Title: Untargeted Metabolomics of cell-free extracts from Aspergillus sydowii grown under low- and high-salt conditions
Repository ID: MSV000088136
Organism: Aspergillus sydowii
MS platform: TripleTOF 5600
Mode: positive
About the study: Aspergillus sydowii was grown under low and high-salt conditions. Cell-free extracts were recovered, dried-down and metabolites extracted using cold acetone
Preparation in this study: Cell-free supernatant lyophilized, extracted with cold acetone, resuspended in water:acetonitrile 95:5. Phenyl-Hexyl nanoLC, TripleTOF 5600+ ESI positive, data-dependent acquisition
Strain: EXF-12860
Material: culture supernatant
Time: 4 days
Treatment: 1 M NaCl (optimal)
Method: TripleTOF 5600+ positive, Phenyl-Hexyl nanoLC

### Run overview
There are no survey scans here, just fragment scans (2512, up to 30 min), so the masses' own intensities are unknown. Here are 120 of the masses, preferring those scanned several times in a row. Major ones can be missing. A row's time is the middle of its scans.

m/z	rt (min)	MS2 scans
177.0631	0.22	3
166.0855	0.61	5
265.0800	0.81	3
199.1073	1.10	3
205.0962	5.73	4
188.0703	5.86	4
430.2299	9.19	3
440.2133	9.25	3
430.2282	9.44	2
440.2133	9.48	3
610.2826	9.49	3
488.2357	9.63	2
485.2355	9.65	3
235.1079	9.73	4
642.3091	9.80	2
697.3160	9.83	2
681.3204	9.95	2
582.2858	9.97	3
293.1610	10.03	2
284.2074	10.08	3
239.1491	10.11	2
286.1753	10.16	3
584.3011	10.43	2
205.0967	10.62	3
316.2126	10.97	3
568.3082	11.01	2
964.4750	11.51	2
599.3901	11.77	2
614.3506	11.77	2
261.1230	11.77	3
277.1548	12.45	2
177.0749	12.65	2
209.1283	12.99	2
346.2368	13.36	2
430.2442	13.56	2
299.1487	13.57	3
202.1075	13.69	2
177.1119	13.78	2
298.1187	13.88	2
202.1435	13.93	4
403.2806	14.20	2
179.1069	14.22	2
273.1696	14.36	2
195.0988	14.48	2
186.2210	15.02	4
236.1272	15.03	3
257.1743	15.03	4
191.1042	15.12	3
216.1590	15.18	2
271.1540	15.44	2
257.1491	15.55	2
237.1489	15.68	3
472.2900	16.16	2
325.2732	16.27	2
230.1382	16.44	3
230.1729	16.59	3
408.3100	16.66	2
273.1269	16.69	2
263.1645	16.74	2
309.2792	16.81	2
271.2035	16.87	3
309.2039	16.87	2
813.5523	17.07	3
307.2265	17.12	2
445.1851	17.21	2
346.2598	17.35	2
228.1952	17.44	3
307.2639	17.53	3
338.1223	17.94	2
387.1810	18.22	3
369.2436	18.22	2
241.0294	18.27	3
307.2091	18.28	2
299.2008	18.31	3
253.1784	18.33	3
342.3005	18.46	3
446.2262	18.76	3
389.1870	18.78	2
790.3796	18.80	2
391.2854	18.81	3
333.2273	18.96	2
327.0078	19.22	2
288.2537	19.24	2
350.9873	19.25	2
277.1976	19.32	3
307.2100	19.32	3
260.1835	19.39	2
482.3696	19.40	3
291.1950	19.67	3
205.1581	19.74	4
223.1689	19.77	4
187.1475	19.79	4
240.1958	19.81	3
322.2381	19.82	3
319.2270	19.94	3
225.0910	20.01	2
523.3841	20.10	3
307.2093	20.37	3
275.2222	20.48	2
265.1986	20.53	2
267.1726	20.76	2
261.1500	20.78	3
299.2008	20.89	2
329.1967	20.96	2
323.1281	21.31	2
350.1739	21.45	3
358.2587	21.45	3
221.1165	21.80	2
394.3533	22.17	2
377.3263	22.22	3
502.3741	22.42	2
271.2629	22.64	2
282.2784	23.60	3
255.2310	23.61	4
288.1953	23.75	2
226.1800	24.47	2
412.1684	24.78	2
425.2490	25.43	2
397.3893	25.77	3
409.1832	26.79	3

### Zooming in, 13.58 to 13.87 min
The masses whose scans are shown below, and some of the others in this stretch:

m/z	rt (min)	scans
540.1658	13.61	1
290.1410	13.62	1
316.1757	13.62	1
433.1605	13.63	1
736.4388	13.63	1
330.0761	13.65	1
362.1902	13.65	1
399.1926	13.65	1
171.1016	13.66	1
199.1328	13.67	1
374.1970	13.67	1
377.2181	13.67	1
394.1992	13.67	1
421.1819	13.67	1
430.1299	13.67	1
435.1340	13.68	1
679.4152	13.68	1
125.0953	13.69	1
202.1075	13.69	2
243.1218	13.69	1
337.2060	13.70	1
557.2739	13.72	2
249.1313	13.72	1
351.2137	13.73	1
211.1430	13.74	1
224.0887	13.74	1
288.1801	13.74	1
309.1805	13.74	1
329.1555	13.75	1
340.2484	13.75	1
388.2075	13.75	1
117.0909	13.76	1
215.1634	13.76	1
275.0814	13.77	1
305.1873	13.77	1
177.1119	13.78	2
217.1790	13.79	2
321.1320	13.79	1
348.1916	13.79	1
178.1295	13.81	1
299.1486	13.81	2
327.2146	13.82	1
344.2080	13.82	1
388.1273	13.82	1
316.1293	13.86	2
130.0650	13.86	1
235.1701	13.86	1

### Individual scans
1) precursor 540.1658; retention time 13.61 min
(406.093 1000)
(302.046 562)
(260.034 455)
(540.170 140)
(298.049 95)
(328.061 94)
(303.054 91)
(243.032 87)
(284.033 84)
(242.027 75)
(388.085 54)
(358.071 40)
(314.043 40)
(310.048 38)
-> Formula candidates: C26H31NNaO8S+ 0.12.

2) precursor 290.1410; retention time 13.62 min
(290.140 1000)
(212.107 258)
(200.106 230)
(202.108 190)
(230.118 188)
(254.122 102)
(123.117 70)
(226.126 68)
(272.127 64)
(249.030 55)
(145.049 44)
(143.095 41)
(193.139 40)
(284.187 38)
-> Mass differences fit 2 H2O to 254.122, C2H4O2 to 230.118, CH2O2 + H2O to 226.126. Formula candidates: C16H20NO4+ 0.48.

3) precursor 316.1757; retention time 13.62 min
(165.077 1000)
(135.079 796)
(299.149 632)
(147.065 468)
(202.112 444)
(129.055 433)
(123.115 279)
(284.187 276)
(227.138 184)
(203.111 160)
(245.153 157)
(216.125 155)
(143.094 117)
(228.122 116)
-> Likely formula C15H22O6 ([M+NH4]+, ion C15H26NO6+). Estimated probability 0.83.
Candidates for C15H22O6 [M+NH4]+, with the chance of each: Cc1ccc(C2OC(CO)C(O)C(C(O)CO)O2)cc1C, p=0.18; Cc1ccc(C2OCC(O)C(C(O)C(O)CO)O2)c(C)c1, p=0.05; not listed, p=0.77
Peak formulas, by exact mass: 123.115 = C9H15+ (loss of C6H11NO6); 129.055 = C6H9O3+ (loss of C9H17NO3); 135.079 = C9H11O+ (loss of C6H15NO5); 147.065 = C6H11O4+ (loss of C9H15NO2); 165.077 = C6H13O5+ (loss of C9H13NO); 216.125 = C10H18NO4+ (loss of C5H8O2); 228.122 = C11H18NO4+ (loss of C4H8O2); 299.149 = C15H23O6+ (loss of NH3)

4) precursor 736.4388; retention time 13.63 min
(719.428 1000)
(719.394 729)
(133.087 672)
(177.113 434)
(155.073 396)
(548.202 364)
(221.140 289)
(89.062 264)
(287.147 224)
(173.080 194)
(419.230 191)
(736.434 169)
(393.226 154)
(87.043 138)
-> By mass alone: 87.043 C4H7O2+.

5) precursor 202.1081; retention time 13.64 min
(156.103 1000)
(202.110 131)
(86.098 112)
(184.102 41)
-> Composition C9H16NO4+; not identified further. Estimated probability 0.92. Class: Carboxylic acids and derivatives.
Peak formulas, by exact mass: 86.098 = C5H12N+ (loss of C4H4O4); 156.103 = C8H14NO2+ (loss of CH2O2); 202.110 = precursor

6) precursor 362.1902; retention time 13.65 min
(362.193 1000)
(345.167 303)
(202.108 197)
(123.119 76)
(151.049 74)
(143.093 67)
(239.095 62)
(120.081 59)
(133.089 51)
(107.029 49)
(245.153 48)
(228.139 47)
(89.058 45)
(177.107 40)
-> Mass differences fit NH3 to 345.167. By mass alone: 120.081 C8H10N+. Commonly read as 120.081 (phenylalanine immonium), though other structures fit.

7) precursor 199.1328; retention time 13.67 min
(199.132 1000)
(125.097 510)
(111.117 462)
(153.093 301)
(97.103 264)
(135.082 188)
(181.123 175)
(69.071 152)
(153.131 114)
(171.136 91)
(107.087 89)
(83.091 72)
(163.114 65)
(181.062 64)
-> Composition C11H19O3+; not identified further. Estimated probability 1.00.
Peak formulas, by exact mass: 69.071 = C5H9+ (loss of C6H10O3); 107.087 = C8H11+ (loss of C3H8O3); 111.117 = C8H15+ (loss of C3H4O3); 125.097 = C8H13O+ (loss of C3H6O2); 135.082 = C9H11O+; 153.093 = C9H13O2+ (loss of C2H6O); 163.114 = C11H15O+ (loss of 2 H2O); 181.123 = C11H17O2+ (loss of H2O); 199.132 = precursor

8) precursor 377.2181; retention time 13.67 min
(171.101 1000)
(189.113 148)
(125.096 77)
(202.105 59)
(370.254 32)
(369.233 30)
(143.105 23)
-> Composition C18H33O8+; not identified further. This scan alone may not settle the call. Estimated probability 0.92.
Peak formulas, by exact mass: 125.096 = C8H13O+; 171.101 = C9H15O3+; 189.113 = C9H17O4+ (loss of C9H16O4)

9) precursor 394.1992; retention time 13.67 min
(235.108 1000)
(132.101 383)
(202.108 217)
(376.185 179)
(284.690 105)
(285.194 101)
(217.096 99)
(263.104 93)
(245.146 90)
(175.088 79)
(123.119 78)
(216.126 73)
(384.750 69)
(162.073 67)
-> Best ion formula, uncertain: C19H28N3O6+. Estimated probability 0.59.
Candidates for C19H27N3O6 [M+H]+, with the chance of each: Asp-Phe-Leu, CC(C)CC(NC(=O)C(Cc1ccccc1)NC(=O)C(N)CC(=O)O)C(=O)O, p=0.10; Phe-Asp-Leu, CC(C)CC(NC(=O)C(CC(=O)O)NC(=O)C(N)Cc1ccccc1)C(=O)O, p=0.06; Asp-Phe-Ile, CCC(C)C(NC(=O)C(Cc1ccccc1)NC(=O)C(N)CC(=O)O)C(=O)O, p=0.05; Phe-Asp-Ile, CCC(C)C(NC(=O)C(CC(=O)O)NC(=O)C(N)Cc1ccccc1)C(=O)O, p=0.05; COC(=O)C(NC(=O)C(Cc1ccccc1)NC(=O)C(N)CC(=O)O)C(C)C (in silico), p=0.04; not listed, p=0.70
Peak formulas, by exact mass: 132.101 = C6H14NO2+; 175.088 = C10H11N2O+; 202.108 = C9H16NO4+ (loss of C10H12N2O2); 217.096 = C12H13N2O2+ (loss of C7H15NO4); 235.108 = C12H15N2O3+ (loss of C7H13NO3); 263.104 = C13H15N2O4+ (loss of C6H13NO2); 285.194 = C18H25N2O+ (loss of CH3NO5); 376.185 = C19H26N3O5+ (loss of H2O)

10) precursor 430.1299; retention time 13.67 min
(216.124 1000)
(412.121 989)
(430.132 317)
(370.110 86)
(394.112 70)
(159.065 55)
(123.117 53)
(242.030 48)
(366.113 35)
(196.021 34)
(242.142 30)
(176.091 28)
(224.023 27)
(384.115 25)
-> Mass differences fit H2O to 412.121. By mass alone: 123.117 C9H15+.

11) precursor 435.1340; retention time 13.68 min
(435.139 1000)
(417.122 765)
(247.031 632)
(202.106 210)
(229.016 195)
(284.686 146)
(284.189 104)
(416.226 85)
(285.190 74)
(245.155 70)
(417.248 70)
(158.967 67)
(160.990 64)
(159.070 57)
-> Mass differences fit H2O to 417.122.

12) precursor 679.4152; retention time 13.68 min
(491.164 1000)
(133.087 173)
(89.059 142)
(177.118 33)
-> Best ion formula, uncertain: C30H63O16+. This scan alone may not settle the call. Much of the strong signal is not assigned to this ion.

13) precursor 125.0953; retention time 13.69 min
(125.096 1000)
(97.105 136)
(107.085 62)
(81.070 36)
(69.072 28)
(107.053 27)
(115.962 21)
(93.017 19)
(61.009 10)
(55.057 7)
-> Best ion formula, uncertain: C8H13O+. This scan alone may not settle the call.

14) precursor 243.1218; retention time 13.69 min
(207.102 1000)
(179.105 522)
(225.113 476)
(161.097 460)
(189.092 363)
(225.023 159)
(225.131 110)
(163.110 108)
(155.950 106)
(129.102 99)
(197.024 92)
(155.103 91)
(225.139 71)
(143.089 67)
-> Best ion formula, uncertain: C12H19O5+. Estimated probability 0.51.
Peak formulas, by exact mass: 161.097 = C11H13O+; 179.105 = C11H15O2+ (loss of CH2O2 + H2O); 189.092 = C12H13O2+ (loss of 3 H2O); 207.102 = C12H15O3+ (loss of 2 H2O); 225.113 = C12H17O4+ (loss of H2O)

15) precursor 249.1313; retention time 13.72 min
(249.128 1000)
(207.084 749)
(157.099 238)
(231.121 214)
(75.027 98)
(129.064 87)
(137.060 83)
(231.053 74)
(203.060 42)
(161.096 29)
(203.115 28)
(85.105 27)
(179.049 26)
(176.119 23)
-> Mass differences fit H2O to 231.121, C3H6 to 207.084.

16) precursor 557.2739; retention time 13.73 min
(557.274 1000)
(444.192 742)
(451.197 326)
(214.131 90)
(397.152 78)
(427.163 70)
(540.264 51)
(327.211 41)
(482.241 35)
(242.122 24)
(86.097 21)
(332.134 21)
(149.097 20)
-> Best ion formula, uncertain: C24H41N6O7S+. Estimated probability 0.71. Class: Carboxylic acids and derivatives.
Peak formulas, by exact mass: 214.131 = C8H16N5O2+; 427.163 = C18H27N4O6S+ (loss of C6H14N2O); 482.241 = C22H36N5O5S+ (loss of C2H5NO2); 557.274 = precursor

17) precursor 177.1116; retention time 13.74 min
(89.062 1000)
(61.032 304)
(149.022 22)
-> Best ion formula, uncertain: C8H17O4+. Possibly formed in the source. Much of the strong signal is not assigned to this ion.

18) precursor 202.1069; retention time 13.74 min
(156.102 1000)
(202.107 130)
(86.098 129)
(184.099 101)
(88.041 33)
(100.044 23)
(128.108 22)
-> Composition C9H16NO4+; not identified further. Estimated probability 1.00. Class: Carboxylic acids and derivatives.
Peak formulas, by exact mass: 86.098 = C5H12N+ (loss of C4H4O4); 156.102 = C8H14NO2+ (loss of CH2O2); 202.107 = precursor

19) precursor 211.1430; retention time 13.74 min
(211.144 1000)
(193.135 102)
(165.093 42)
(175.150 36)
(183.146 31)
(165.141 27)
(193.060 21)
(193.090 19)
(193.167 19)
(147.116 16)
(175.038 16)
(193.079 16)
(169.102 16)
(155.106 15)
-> No annotation.

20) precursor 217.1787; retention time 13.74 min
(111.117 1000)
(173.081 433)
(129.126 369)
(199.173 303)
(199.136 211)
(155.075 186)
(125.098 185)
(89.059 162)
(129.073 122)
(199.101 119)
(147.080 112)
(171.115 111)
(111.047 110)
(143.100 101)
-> Likely formula C12H24O3 ([M+H]+, ion C12H25O3+).

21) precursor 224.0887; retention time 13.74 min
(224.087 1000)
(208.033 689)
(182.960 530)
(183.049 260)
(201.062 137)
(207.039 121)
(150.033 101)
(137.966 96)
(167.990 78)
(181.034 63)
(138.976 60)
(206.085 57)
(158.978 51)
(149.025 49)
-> Composition C9H15NNaO4+; not identified further. Another ion of the same compound would help confirm this.

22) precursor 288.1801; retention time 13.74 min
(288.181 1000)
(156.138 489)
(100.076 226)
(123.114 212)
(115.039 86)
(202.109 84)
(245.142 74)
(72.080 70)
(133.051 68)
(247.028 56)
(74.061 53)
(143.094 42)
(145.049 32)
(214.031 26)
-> Likely formula C14H25NO5 ([M+H]+, ion C14H26NO5+). Estimated probability 0.86.
Candidates for C14H25NO5 [M+H]+, with the chance of each: COC(=O)CCC(=O)OC1CC(C)(C)N(O)C(C)(C)C1, p=0.08; CC1(C)CC(OC(=O)CCCC(=O)O)CC(C)(C)N1O (in silico), p=0.08; CC(CC(=O)O)C(=O)OC1CC(C)(C)N(O)C(C)(C)C1, p=0.07; not listed, p=0.77
Peak formulas, by exact mass: 72.080 = C4H10N+; 74.061 = C3H8NO+; 100.076 = C5H10NO+ (loss of C9H16O4); 115.039 = C5H7O3+ (loss of C9H19NO2); 133.051 = C5H9O4+ (loss of C9H17NO); 145.049 = C6H9O4+ (loss of C8H17NO); 156.138 = C9H18NO+ (loss of C5H8O4); 202.109 = C9H16NO4+ (loss of C5H10O); 288.181 = precursor

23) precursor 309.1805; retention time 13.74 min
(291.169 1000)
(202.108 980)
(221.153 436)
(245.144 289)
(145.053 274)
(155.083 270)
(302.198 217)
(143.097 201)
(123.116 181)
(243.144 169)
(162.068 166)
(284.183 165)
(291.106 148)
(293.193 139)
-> Best ion formula, uncertain: C16H25N2O4+. Estimated probability 0.57.
Peak formulas, by exact mass: 123.116 = C9H15+ (loss of C7H10N2O4); 155.083 = C7H11N2O2+ (loss of C9H14O2); 202.108 = C9H16NO4+ (loss of C7H9N); 221.153 = C14H21O2+ (loss of C2H4N2O2); 291.169 = C16H23N2O3+ (loss of H2O)

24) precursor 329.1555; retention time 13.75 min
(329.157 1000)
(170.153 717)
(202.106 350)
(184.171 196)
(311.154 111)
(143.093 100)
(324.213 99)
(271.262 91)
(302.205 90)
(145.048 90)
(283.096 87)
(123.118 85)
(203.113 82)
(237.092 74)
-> Best ion formula, uncertain: C14H26NaO7+. Another ion of the same compound would help confirm this.

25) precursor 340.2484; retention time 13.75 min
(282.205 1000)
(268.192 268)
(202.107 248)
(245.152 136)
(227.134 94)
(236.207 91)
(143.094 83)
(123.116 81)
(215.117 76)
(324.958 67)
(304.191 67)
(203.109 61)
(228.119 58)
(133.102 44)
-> Best ion formula, uncertain: C19H34NO4+. Estimated probability 0.59.
Candidates for C19H33NO4 [M+H]+, with the chance of each: CCCCN(CCCC)C(=O)C1CC(=O)OC12CCOC(C)(C)C2, p=0.21; not listed, p=0.79
Peak formulas, by exact mass: 123.116 = C9H15+; 133.102 = C10H13+; 202.107 = C9H16NO4+ (loss of C10H18); 245.152 = C16H21O2+; 268.192 = C15H26NO3+ (loss of C4H8O); 282.205 = C16H28NO3+ (loss of C3H6O)

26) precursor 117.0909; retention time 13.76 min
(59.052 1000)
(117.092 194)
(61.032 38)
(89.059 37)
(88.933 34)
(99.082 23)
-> Composition C6H13O2+; not identified further. Much of the strong signal is not assigned to this ion.

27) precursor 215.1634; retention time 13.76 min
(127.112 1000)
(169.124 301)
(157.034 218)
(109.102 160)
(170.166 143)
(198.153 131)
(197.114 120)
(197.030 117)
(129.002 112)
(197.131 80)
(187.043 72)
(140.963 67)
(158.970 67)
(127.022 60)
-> Formula candidates: C12H23O3+ 0.78. The first would be C12H22O3 as [M+H]+. Assuming C12H23O3+: fragments: 169.124 C10H17O2+, 127.112 C8H15O+, 109.102 C8H13+.

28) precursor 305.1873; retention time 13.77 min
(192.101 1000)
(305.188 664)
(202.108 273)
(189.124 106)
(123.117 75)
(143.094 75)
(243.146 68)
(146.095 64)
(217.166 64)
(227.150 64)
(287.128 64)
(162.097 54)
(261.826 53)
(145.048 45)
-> Formula candidates: C17H25N2O3+ 0.10.

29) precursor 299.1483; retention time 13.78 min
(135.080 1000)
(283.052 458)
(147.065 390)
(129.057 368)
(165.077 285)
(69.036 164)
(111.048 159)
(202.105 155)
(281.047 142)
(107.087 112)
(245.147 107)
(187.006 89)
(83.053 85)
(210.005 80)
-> Likely formula C15H22O6 ([M+H]+, ion C15H23O6+). This scan alone may not settle the call. Estimated probability 0.81.
Candidates for C15H22O6 [M+H]+, with the chance of each: Cc1ccc(C2OCC(O)C(C(O)C(O)CO)O2)cc1C, p=0.14; Cc1ccc(C2OC(CO)C(O)C(C(O)CO)O2)cc1C, p=0.07; Cc1ccc(C2OCC(O)C(C(O)C(O)CO)O2)c(C)c1, p=0.05; not listed, p=0.74
Peak formulas, by exact mass: 135.080 = C9H11O+ (loss of C6H12O5); 147.065 = C6H11O4+ (loss of C9H12O2); 165.077 = C6H13O5+ (loss of C9H10O)

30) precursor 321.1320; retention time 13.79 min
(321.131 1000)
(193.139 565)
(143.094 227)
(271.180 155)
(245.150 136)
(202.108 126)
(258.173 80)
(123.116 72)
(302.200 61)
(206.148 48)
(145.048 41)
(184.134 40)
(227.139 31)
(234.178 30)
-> Elutes with scan 29, and the two masses fit one molecule, C15H22O6, as [M+H]+ there and [M+Na]+ here. That would make the ion C15H22NaO6+.

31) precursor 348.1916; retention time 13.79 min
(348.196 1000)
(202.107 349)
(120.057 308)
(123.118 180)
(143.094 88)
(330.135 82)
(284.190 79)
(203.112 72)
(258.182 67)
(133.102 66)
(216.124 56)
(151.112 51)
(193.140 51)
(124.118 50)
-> By mass alone: 133.102 C10H13+, 123.118 C9H15+.

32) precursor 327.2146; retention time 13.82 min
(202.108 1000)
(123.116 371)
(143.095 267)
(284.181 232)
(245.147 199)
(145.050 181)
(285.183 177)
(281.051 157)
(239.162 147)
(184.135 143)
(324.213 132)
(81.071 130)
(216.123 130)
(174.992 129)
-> By mass alone: 81.071 C6H9+.

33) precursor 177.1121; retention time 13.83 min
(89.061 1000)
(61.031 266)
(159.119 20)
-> Composition C8H17O4+; not identified further. Estimated probability 1.00.
Peak formulas, by exact mass: 89.061 = C4H9O2+ (loss of C4H8O2)

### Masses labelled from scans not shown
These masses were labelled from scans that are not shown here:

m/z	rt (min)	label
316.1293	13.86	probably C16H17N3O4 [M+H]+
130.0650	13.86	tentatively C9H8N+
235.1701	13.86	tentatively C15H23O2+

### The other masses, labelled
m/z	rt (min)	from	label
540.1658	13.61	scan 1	unknown
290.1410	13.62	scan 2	unknown
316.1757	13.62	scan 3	probably C15H22O6 [M+NH4]+
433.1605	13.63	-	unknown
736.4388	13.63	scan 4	unknown
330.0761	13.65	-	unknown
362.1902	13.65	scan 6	unknown
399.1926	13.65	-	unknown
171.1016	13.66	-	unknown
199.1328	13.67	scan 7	C11H19O3+
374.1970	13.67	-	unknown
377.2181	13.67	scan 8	probably C18H33O8+
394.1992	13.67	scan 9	tentatively C19H28N3O6+
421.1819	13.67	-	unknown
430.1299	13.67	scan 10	unknown
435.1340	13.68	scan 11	unknown
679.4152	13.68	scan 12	tentatively C30H63O16+ (the spectrum may be mixed)
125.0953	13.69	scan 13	tentatively C8H13O+
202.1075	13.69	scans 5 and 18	C9H16NO4+
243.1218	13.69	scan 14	tentatively C12H19O5+
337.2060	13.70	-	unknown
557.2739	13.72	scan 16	tentatively C24H41N6O7S+
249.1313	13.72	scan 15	unknown
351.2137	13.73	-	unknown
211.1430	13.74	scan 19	unknown
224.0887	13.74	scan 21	probably C9H15NNaO4+
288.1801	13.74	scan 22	probably C14H25NO5 [M+H]+
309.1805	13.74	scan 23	tentatively C16H25N2O4+
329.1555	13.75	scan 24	tentatively C14H26NaO7+
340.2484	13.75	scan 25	tentatively C19H34NO4+
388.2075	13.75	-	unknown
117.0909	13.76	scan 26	probably C6H13O2+ (the spectrum may be mixed)
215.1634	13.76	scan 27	unknown
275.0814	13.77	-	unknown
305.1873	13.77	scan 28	unknown
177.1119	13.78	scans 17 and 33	tentatively C8H17O4+ (the spectrum may be mixed)
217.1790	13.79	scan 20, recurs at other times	probably C12H24O3 [M+H]+ (perhaps background, or a peak's tail)
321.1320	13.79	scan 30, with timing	probably [M+Na]+ of the molecule that gives 299.1486 (C15H22O6)
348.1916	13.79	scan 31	unknown
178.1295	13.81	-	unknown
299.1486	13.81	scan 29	probably C15H22O6 [M+H]+
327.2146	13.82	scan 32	unknown
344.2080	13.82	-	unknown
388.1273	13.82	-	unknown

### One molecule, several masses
- At 13.81 min, 2 masses probably come from one molecule, C15H22O6: 299.1486 [M+H]+ and 321.1320 [M+Na]+.